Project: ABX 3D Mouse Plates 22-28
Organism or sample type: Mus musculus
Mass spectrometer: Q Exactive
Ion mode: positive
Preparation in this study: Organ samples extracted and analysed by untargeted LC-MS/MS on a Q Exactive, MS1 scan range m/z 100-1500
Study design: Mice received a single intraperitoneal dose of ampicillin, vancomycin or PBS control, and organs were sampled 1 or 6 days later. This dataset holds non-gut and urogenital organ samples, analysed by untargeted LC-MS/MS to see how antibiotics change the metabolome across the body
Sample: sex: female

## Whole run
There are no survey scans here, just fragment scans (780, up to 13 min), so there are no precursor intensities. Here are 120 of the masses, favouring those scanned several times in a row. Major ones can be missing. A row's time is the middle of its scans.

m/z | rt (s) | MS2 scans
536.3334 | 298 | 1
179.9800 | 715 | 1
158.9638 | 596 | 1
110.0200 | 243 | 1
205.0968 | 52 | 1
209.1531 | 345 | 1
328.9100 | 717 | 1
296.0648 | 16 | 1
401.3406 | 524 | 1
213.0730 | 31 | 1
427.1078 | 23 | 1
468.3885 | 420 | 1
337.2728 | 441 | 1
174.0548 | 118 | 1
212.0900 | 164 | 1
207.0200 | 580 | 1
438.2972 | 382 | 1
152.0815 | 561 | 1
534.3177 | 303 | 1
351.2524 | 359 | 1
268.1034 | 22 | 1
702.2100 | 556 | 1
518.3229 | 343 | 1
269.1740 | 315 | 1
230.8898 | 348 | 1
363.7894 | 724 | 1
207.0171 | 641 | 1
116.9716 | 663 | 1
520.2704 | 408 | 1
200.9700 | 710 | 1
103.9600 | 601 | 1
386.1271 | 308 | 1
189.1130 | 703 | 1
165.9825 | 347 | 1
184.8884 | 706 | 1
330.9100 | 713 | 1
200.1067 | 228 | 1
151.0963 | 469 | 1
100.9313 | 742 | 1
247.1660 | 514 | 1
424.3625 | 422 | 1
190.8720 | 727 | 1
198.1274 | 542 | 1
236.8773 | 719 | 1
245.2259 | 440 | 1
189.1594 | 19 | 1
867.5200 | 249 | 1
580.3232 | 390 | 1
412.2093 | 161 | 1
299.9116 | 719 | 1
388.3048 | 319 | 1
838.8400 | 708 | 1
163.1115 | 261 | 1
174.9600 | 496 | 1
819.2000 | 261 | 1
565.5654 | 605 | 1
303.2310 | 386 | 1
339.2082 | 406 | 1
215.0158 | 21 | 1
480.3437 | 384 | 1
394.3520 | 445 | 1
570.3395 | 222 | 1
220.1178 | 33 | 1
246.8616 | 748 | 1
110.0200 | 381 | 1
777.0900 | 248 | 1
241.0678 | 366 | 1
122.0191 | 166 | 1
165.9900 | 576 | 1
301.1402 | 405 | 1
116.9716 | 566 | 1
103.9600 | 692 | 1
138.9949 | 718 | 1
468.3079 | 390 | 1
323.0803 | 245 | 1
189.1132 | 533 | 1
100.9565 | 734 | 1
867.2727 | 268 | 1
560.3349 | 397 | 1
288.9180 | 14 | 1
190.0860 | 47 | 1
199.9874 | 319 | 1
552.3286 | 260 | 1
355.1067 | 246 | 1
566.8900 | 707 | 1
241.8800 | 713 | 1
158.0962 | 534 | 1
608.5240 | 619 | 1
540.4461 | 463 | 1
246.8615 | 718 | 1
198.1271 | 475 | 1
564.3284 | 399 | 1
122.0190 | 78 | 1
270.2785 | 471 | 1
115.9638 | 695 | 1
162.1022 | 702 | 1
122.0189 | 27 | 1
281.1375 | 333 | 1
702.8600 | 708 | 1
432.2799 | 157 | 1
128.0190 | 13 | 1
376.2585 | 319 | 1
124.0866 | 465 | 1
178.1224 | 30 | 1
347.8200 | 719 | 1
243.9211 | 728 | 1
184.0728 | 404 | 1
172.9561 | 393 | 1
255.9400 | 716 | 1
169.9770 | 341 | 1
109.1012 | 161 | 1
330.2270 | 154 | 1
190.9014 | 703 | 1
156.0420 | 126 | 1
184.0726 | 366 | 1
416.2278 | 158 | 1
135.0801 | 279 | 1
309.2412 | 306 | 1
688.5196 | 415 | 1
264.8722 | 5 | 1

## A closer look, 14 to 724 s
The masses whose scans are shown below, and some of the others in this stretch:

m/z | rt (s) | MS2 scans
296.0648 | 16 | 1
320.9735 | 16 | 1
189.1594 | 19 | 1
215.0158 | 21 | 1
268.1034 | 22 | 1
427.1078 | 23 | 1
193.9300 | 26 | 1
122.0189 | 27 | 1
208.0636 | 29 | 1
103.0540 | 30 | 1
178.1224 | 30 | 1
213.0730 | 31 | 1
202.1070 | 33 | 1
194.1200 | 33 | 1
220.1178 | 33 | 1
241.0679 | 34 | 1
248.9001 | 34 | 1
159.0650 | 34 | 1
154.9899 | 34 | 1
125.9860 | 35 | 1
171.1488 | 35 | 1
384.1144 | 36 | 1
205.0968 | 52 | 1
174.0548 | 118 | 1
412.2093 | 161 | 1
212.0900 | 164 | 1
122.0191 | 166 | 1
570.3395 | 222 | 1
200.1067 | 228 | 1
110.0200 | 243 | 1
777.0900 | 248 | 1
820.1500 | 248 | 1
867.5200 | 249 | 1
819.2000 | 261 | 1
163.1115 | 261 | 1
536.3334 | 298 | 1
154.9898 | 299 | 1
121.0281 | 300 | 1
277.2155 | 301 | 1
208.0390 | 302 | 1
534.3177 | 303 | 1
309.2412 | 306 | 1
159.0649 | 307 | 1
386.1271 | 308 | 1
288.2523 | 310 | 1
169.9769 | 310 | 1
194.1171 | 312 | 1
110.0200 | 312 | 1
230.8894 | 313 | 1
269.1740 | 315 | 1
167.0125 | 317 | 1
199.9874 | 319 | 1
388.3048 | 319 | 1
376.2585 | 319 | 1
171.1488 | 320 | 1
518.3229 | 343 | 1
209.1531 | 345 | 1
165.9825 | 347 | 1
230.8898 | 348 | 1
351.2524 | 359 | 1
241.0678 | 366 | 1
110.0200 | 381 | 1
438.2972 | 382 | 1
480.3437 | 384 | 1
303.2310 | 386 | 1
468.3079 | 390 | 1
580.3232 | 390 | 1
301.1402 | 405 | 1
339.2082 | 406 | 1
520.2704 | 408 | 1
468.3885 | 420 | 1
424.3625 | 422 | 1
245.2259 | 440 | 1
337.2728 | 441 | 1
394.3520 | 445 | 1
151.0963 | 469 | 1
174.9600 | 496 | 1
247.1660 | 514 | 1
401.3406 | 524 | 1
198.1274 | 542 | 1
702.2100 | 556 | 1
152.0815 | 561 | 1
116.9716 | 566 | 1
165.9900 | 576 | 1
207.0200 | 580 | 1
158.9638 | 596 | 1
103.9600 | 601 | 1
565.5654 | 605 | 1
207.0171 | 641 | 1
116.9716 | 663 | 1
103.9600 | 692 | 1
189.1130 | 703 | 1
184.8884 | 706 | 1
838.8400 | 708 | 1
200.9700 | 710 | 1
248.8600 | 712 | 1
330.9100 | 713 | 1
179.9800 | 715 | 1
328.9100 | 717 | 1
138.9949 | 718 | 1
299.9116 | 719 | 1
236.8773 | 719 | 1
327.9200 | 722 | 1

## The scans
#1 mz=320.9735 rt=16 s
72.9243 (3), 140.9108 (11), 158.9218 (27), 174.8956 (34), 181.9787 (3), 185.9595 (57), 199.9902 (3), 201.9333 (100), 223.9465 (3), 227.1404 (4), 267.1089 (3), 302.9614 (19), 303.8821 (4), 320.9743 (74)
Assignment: Likely inorganic or metal-containing ion. Estimated probability 0.80.

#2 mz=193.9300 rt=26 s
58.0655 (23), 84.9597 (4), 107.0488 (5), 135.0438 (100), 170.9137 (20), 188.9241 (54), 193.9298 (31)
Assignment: Likely inorganic or metal-containing ion. This scan alone may not settle the call. Estimated probability 0.72.

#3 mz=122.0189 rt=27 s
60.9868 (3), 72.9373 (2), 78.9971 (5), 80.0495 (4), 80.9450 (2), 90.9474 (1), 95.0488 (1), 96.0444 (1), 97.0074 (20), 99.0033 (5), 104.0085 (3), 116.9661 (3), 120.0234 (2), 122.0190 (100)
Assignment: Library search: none. Formula: undetermined. Precursor loses H2O to 104.0085.

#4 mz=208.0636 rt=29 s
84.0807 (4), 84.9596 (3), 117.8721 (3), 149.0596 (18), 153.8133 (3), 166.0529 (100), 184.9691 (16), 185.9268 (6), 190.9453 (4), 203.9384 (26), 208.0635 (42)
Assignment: Ion formula probably C7H14NO4S+. Another ion of the same compound would help confirm this. Estimated probability 0.74.
Peak formulas, by exact mass:
  166.0529 = C5H12NO3S+ loss of C2H2O
  208.0635 = precursor

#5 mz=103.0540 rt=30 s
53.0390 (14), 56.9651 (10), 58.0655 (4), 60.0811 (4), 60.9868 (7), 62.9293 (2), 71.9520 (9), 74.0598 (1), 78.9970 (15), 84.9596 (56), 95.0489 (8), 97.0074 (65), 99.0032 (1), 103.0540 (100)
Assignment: Ion formula C8H7+; adduct and structure open. This scan alone may not settle the call. Some main peaks are unassigned, so the spectrum may be mixed.

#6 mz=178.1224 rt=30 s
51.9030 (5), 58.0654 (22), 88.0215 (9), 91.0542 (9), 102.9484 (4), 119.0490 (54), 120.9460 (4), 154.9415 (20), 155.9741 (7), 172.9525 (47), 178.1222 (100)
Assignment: Ion formula probably C11H16NO+.

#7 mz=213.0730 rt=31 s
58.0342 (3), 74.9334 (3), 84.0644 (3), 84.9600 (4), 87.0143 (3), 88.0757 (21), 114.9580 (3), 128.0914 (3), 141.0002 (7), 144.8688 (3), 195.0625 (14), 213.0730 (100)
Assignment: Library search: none. Formula: undetermined. Precursor loses H2O to 195.0625.

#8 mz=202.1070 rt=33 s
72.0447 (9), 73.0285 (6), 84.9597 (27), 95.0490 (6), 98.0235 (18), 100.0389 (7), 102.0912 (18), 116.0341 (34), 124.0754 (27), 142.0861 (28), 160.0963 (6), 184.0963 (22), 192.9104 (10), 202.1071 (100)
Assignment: [M+H-H2O]+ of C9H17NO5, probably pantothenic acid, CC(C)(CO)C(O)C(=O)NCCC(=O)O. Estimated probability 0.78.
Ranked candidates for C9H17NO5 [M+H-H2O]+:
  pantothenic acid, CC(C)(CO)C(O)C(=O)NCCC(=O)O (0.78)
  something else (0.22)
Peak formulas, by exact mass:
  72.0447 = C3H6NO+
  73.0285 = C3H5O2+
  95.0490 = C6H7O+
  98.0235 = C4H4NO2+
  100.0389 = C4H6NO2+
  102.0912 = C5H12NO+
  116.0341 = C4H6NO3+ from *C(=O)NCCC(=O)O
  124.0754 = C7H10NO+ loss of C2H6O3
  142.0861 = C7H12NO2+ loss of C2H4O2
  160.0963 = C7H14NO3+ loss of C2H2O
  184.0963 = C9H14NO3+ loss of H2O
  202.1071 = precursor

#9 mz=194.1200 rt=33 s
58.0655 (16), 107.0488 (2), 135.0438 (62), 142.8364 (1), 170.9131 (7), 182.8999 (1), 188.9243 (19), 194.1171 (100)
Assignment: C11H16NO2+; most likely C11H15NO2 as [M+H]+. No structure assigned. Estimated probability 0.90.
Ranked candidates for C11H15NO2 [M+H]+:
  Butyl 4-aminobenzoate, CCCCOC(=O)c1ccc(N)cc1 (0.30)
  pentyl pyridine-4-carboxylate, CCCCCOC(=O)c1ccncc1 (0.07)
  something else (0.63)
Peak formulas, by exact mass:
  58.0655 = C3H8N+
  135.0438 = C8H7O2+ loss of C3H9N
  194.1171 = precursor

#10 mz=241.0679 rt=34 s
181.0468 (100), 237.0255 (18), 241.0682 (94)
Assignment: [M+Na]+ of C9H14O6, probably triacetin, CC(=O)OCC(COC(C)=O)OC(C)=O. This scan alone may not settle the call. Estimated probability 0.83.
Ranked candidates for C9H14O6 [M+Na]+:
  triacetin, CC(=O)OCC(COC(C)=O)OC(C)=O (0.83)
  something else (0.17)
Peak formulas, by exact mass:
  181.0468 = C7H10NaO4+ loss of C2H4O2
  241.0682 = precursor

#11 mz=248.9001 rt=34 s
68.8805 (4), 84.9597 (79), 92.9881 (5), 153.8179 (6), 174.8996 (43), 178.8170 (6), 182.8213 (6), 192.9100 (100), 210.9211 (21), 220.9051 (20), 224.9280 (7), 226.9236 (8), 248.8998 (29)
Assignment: Likely inorganic or metal-containing ion. Estimated probability 0.80.

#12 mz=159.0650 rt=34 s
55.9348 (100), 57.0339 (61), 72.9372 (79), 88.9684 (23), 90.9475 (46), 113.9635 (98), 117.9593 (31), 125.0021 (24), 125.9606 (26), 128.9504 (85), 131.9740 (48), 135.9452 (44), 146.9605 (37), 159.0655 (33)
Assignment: Ion formula probably C7H11O4+. This scan alone may not settle the call. Some main peaks are unassigned, so the spectrum may be mixed.

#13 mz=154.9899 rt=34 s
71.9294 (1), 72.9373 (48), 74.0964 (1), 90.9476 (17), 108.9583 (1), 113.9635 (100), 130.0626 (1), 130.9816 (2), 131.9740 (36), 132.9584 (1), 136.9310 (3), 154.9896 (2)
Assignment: Likely inorganic or metal-containing ion. Estimated probability 0.80.

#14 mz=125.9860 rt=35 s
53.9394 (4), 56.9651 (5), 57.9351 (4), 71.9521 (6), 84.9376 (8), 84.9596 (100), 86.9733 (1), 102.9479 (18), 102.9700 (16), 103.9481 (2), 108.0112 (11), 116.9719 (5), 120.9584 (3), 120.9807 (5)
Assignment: Likely inorganic or metal-containing ion. Estimated probability 0.80.

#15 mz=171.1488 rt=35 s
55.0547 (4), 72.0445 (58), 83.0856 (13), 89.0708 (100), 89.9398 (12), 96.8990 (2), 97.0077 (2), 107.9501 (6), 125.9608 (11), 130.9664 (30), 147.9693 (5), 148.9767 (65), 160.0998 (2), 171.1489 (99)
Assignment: [M+H]+ of C9H18N2O; best candidate, uncertain: 3-Cyclohexyl-1,1-dimethylurea, CN(C)C(=O)NC1CCCCC1. Estimated probability 0.60.
Ranked candidates for C9H18N2O [M+H]+:
  3-Cyclohexyl-1,1-dimethylurea, CN(C)C(=O)NC1CCCCC1 (0.60)
  something else (0.40)
Peak formulas, by exact mass:
  55.0547 = C4H7+
  72.0445 = C3H6NO+ loss of C6H13N
  83.0856 = C6H11+ loss of C3H8N2O
  89.0708 = C3H9N2O+ loss of C6H10
  171.1489 = precursor

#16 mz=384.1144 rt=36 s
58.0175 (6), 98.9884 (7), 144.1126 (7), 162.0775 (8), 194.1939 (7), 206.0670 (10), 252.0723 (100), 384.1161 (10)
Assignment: [M+H]+ of C14H17N5O8; a weak lead is S-N6-succinyladenosine, O=C(O)CC(Nc1ncnc2c1ncn2C1OC(CO)C(O)C1O)C(=O)O or something close to it. Estimated probability 0.68.
Ranked candidates for C14H17N5O8 [M+H]+:
  S-N6-succinyladenosine, O=C(O)CC(Nc1ncnc2c1ncn2C1OC(CO)C(O)C1O)C(=O)O (0.37)
  O=C(O)CN(CC(=O)O)c1ncnc2c1ncn2C1OC(CO)C(O)C1O (0.07)
  Nc1nc2c(c(=O)[nH]1)n(CC=CC(=O)O)c(=O)n2C1OC(CO)C(O)C1O (0.04)
  something else (0.52)
Peak formulas, by exact mass:
  144.1126 = C6H14N3O+
  162.0775 = C7H8N5+
  206.0670 = C8H8N5O2+
  252.0723 = C9H10N5O4+
  384.1161 = precursor

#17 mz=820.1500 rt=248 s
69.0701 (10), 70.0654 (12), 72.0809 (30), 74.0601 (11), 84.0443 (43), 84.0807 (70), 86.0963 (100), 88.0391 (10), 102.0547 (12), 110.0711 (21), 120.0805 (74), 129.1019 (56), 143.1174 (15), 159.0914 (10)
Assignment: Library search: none. Formula: undetermined. Small ions: 159.0914 C10H11N2+, 143.1174 C7H15N2O+, 129.1019 C6H13N2O+, 120.0805 C8H10N+, 110.0711 C5H8N3+, 102.0547 C4H8NO2+, 88.0391 C3H6NO2+, 86.0963 C5H12N+, 84.0807 C5H10N+, 84.0443 C4H6NO+, 74.0601 C3H8NO+, 72.0809 C4H10N+, 70.0654 C4H8N+, 69.0701 C5H9+. Possible markers: 120.0805 (phenylalanine immonium), 110.0711 (histidine immonium), 86.0963 (leucine or isoleucine immonium).

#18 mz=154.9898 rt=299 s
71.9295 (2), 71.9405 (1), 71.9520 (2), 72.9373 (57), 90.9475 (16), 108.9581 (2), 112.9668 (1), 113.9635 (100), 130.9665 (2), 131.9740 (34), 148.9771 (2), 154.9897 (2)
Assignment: Likely inorganic or metal-containing ion. Estimated probability 0.80.

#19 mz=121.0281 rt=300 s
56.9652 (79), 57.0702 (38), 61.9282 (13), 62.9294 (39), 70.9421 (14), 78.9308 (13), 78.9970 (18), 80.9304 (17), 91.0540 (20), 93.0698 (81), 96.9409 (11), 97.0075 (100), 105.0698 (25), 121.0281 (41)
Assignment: Ion formula probably C7H5O2+. Some main peaks are unassigned, so the spectrum may be mixed.

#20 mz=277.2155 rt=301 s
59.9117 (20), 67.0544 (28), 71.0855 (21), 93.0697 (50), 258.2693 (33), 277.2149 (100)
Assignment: C18H29O2+; most likely C18H28O2 as [M+H]+. No structure assigned. Estimated probability 0.74.
Ranked candidates for C18H28O2 [M+H]+:
  C=CC1(OC(=O)C(C)(C)CC)CC2CC1C1CCCC21 (0.04)
  6-(10-tetracyclo[6.4.0.02,7.03,6]dodecanyl)hexanoic acid, O=C(O)CCCCCC1CCC2C(C1)C1C3CCC3C21 (0.03)
  something else (0.93)
Peak formulas, by exact mass:
  67.0544 = C5H7+
  71.0855 = C5H11+
  93.0697 = C7H9+
  277.2149 = precursor

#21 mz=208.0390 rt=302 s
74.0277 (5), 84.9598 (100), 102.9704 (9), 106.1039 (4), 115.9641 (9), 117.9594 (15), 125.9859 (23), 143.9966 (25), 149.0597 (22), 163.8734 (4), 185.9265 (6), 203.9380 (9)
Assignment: Likely inorganic or metal-containing ion. Estimated probability 0.80.

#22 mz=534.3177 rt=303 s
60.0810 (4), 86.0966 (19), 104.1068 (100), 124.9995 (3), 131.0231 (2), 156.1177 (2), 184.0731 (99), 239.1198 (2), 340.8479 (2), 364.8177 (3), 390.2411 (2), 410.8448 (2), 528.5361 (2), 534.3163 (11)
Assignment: Likely the lipid PC 18:2 (C26H48NO8P, [M+H]+). Estimated probability 0.88.
Peak formulas, by exact mass:
  60.0810 = C3H10N+
  86.0966 = C5H12N+
  104.1068 = C5H14NO+
  184.0731 = C5H15NO4P+
  534.3163 = precursor

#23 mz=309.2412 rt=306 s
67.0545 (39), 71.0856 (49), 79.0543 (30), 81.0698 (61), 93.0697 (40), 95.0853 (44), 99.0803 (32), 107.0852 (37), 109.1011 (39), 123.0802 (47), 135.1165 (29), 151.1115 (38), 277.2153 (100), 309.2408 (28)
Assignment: Likely the lipid FA 18:3;O methyl ester (C19H32O3, [M+H]+). Estimated probability 0.73.
Peak formulas, by exact mass:
  67.0545 = C5H7+
  71.0856 = C5H11+
  79.0543 = C6H7+
  81.0698 = C6H9+
  93.0697 = C7H9+
  95.0853 = C7H11+
  99.0803 = C6H11O+
  107.0852 = C8H11+
  109.1011 = C8H13+
  123.0802 = C8H11O+
  135.1165 = C10H15+
  151.1115 = C10H15O+
  277.2153 = C18H29O2+ loss of CH4O
  309.2408 = precursor

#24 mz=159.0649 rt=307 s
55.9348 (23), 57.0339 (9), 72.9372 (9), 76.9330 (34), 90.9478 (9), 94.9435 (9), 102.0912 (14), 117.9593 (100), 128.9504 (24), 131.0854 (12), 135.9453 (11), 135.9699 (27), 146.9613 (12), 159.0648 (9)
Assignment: C7H11O4+; most likely C7H10O4 as [M+H]+. No structure assigned. Some main peaks are unassigned, so the spectrum may be mixed.

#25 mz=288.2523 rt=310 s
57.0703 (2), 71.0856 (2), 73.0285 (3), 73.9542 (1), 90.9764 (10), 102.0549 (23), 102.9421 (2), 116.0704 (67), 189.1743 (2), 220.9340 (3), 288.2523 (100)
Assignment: [M+H]+ of C16H33NO3; probably 2-(dodecylamino)-3-hydroxybutanoic acid, CCCCCCCCCCCCNC(C(=O)O)C(C)O or a near isomer. Estimated probability 0.80. Likely class: Carboxylic acids and derivatives.
Ranked candidates for C16H33NO3 [M+H]+:
  2-(dodecylamino)-3-hydroxybutanoic acid, CCCCCCCCCCCCNC(C(=O)O)C(C)O (0.35)
  3-[2-hydroxydodecyl(methyl)amino]propanoic acid, CCCCCCCCCCC(O)CN(C)CCC(=O)O (0.06)
  something else (0.59)
Peak formulas, by exact mass:
  73.0285 = C3H5O2+
  102.0549 = C4H8NO2+
  116.0704 = C5H10NO2+
  288.2523 = precursor

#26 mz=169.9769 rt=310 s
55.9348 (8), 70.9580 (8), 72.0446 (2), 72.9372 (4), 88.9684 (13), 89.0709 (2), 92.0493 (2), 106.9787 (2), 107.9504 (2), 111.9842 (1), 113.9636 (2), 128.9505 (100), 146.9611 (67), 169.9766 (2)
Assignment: Likely inorganic or metal-containing ion. Estimated probability 0.80.

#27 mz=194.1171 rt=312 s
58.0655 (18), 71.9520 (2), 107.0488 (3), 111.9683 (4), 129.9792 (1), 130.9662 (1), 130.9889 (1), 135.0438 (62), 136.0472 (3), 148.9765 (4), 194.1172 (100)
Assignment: [M]+ of C11H16NO2; best candidate, uncertain: (4-carboxyphenyl)methyl-trimethylazanium, C[N+](C)(C)Cc1ccc(C(=O)O)cc1. Estimated probability 0.58.
Ranked candidates for C11H16NO2 [M]+:
  (4-carboxyphenyl)methyl-trimethylazanium, C[N+](C)(C)Cc1ccc(C(=O)O)cc1 (0.58)
  (3-carboxyphenyl)methyl-trimethylazanium, C[N+](C)(C)Cc1cccc(C(=O)O)c1 (0.06)
  something else (0.36)
Peak formulas, by exact mass:
  58.0655 = C3H8N+
  107.0488 = C7H7O+ loss of C4H9NO
  135.0438 = C8H7O2+ loss of C3H9N
  194.1172 = precursor

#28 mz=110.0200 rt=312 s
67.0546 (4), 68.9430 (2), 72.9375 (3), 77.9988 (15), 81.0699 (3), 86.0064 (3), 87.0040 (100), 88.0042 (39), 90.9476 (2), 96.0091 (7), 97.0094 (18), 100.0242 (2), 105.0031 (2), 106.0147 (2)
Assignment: Likely inorganic or metal-containing ion. Estimated probability 0.91.

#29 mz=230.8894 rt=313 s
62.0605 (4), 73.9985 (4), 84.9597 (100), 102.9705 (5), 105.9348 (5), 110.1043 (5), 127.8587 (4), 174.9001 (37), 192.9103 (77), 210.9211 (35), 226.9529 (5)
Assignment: Likely inorganic or metal-containing ion. Estimated probability 0.80.

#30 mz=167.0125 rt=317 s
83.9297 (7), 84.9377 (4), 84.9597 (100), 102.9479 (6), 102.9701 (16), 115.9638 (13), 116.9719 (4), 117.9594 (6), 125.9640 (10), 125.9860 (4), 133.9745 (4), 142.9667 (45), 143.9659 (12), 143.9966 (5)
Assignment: Likely inorganic or metal-containing ion. Estimated probability 0.80.

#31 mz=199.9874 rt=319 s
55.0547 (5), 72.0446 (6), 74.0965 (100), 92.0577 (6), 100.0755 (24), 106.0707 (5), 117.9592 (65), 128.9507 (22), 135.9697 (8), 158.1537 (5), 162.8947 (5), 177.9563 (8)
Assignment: Likely inorganic or metal-containing ion. Estimated probability 0.80.

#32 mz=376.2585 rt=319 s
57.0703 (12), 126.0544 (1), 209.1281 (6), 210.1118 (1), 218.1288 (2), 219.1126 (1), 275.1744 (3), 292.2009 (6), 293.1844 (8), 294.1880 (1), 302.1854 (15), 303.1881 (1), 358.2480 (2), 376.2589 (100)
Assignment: [M+H]+ of C21H33N3O3, probably CC(C)(C)C(=O)Nc1cc(NC(=O)C(C)(C)C)cc(NC(=O)C(C)(C)C)c1. Estimated probability 0.76.
Ranked candidates for C21H33N3O3 [M+H]+:
  CC(C)(C)C(=O)Nc1cc(NC(=O)C(C)(C)C)cc(NC(=O)C(C)(C)C)c1 (0.76)
  something else (0.24)
Peak formulas, by exact mass:
  57.0703 = C4H9+ from *C(C)(C)C
  126.0544 = C6H8NO2+
  209.1281 = C11H17N2O2+
  210.1118 = C11H16NO3+
  218.1288 = C12H16N3O+
  219.1126 = C12H15N2O2+
  275.1744 = C16H23N2O2+ from *c1cc(NC(=O)C(C)(C)C)cc(NC(=O)C(C)(C)C)c1
  292.2009 = C16H26N3O2+ from *Nc1cc(NC(=O)C(C)(C)C)cc(NC(=O)C(C)(C)C)c1
  302.1854 = C17H24N3O2+ loss of C4H10O
  358.2480 = C21H32N3O2+ loss of H2O
  376.2589 = precursor

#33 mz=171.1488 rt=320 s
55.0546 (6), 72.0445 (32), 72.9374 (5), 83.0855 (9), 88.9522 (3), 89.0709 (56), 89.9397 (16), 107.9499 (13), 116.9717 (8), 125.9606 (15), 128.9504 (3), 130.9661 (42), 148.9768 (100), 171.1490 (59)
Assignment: Ion formula probably C9H19N2O+. Some main peaks are unassigned, so the spectrum may be mixed.

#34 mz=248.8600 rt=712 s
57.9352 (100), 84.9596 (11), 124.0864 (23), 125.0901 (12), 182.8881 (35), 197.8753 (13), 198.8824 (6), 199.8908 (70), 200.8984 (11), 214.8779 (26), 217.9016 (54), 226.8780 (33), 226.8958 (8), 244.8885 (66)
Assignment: Likely inorganic or metal-containing ion. Estimated probability 0.80.

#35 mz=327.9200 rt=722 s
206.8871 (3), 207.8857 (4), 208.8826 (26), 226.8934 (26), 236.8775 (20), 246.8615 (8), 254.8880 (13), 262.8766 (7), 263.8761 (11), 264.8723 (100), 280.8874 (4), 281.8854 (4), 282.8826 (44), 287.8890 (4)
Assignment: Likely inorganic or metal-containing ion. Estimated probability 0.80.

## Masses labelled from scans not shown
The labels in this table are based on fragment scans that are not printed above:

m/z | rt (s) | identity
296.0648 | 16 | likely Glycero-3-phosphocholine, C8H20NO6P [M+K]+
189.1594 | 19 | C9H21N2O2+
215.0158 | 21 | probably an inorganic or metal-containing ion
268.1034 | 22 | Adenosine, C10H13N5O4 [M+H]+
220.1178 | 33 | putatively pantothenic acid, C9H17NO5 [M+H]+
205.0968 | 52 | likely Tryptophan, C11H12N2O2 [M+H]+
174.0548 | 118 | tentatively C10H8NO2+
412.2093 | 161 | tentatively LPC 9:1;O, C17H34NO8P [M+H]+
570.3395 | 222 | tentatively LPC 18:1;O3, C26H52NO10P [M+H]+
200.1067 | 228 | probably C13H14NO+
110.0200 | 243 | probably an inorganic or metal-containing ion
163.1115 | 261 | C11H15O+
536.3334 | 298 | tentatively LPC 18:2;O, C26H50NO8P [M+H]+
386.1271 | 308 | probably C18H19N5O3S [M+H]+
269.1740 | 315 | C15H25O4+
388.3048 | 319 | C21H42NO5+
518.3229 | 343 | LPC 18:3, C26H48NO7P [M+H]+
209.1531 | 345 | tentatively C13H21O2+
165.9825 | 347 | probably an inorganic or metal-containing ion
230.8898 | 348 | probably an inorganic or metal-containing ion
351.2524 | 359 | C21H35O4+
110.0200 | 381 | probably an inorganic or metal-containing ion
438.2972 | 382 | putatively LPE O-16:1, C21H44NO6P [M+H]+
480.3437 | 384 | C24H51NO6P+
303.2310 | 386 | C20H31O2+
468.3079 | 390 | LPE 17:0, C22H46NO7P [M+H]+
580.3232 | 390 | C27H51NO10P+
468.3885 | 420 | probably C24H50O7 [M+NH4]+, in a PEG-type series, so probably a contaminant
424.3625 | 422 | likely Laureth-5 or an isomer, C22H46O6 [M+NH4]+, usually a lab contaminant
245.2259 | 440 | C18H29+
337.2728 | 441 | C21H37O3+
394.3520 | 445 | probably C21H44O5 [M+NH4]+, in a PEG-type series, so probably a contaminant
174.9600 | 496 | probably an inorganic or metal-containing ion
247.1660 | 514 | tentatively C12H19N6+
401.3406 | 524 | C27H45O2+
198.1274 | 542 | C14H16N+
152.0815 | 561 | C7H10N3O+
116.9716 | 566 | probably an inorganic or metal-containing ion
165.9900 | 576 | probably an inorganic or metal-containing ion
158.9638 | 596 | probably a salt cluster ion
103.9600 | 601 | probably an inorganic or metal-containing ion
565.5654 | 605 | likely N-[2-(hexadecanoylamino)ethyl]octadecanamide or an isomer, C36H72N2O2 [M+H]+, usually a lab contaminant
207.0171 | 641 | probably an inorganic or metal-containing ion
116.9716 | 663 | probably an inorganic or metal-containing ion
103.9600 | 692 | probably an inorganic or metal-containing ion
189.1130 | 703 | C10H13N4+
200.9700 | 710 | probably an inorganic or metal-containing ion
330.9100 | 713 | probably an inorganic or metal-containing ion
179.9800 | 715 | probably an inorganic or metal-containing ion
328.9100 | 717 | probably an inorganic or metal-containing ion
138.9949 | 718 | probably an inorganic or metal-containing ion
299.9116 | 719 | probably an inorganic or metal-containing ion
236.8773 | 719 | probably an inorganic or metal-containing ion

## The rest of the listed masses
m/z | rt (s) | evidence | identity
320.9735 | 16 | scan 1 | probably an inorganic or metal-containing ion
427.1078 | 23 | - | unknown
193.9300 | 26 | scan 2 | probably an inorganic or metal-containing ion
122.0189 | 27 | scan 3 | unknown
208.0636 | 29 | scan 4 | tentatively C7H14NO4S+
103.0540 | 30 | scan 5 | probably C8H7+ (the spectrum may be mixed)
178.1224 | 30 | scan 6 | tentatively C11H16NO+
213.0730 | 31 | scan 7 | unknown
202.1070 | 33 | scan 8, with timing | probably [M+H-H2O]+ of the molecule that gives 220.1178 (putatively pantothenic acid)
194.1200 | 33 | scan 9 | probably C11H15NO2 [M+H]+
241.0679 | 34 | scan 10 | likely triacetin, C9H14O6 [M+Na]+
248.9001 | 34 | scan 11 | probably an inorganic or metal-containing ion
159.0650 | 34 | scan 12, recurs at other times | tentatively C7H11O4+ (the spectrum may be mixed) (perhaps background, or a peak's tail)
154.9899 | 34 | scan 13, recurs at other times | probably an inorganic or metal-containing ion (perhaps background, or a peak's tail)
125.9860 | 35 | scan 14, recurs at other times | probably an inorganic or metal-containing ion (perhaps background, or a peak's tail)
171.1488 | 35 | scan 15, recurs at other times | tentatively 3-Cyclohexyl-1,1-dimethylurea, C9H18N2O [M+H]+ (perhaps background, or a peak's tail)
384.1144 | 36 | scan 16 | tentatively S-N6-succinyladenosine or an isomer, C14H17N5O8 [M+H]+
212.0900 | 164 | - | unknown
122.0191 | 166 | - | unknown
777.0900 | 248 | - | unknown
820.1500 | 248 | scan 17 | unknown
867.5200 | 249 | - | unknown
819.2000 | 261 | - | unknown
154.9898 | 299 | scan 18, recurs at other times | probably an inorganic or metal-containing ion (perhaps background, or a peak's tail)
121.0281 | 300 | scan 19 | tentatively C7H5O2+ (the spectrum may be mixed)
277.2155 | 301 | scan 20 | probably C18H28O2 [M+H]+
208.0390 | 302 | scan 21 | probably an inorganic or metal-containing ion
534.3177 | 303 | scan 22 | likely PC 18:2, C26H48NO8P [M+H]+
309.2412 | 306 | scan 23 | likely FA 18:3;O methyl ester, C19H32O3 [M+H]+
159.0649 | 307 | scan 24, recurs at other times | probably C7H10O4 [M+H]+ (the spectrum may be mixed) (perhaps background, or a peak's tail)
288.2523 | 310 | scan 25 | likely 2-(dodecylamino)-3-hydroxybutanoic acid or an isomer, C16H33NO3 [M+H]+
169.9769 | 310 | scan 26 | probably an inorganic or metal-containing ion
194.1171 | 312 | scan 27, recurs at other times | tentatively (4-carboxyphenyl)methyl-trimethylazanium, C11H16NO2 [M]+, usually a lab contaminant (perhaps background, or a peak's tail)
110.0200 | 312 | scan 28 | probably an inorganic or metal-containing ion
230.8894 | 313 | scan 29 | probably an inorganic or metal-containing ion
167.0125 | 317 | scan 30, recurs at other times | probably an inorganic or metal-containing ion (perhaps background, or a peak's tail)
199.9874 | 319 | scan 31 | probably an inorganic or metal-containing ion
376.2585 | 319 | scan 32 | likely CC(C)(C)C(=O)Nc1cc(NC(=O)C(C)(C)C)cc(NC(=O)C(C)(C)C)c1, C21H33N3O3 [M+H]+, usually a lab contaminant
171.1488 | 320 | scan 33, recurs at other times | tentatively C9H19N2O+ (the spectrum may be mixed) (perhaps background, or a peak's tail)
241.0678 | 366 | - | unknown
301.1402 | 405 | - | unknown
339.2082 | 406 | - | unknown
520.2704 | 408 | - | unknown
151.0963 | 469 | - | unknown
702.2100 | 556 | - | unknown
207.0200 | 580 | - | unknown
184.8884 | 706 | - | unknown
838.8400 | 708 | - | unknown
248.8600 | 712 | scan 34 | probably an inorganic or metal-containing ion
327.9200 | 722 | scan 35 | probably an inorganic or metal-containing ion

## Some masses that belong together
- At 33 s, 2 masses probably come from one molecule, putatively pantothenic acid (C9H17NO5): 220.1178 [M+H]+ and 202.1070 [M+H-H2O]+.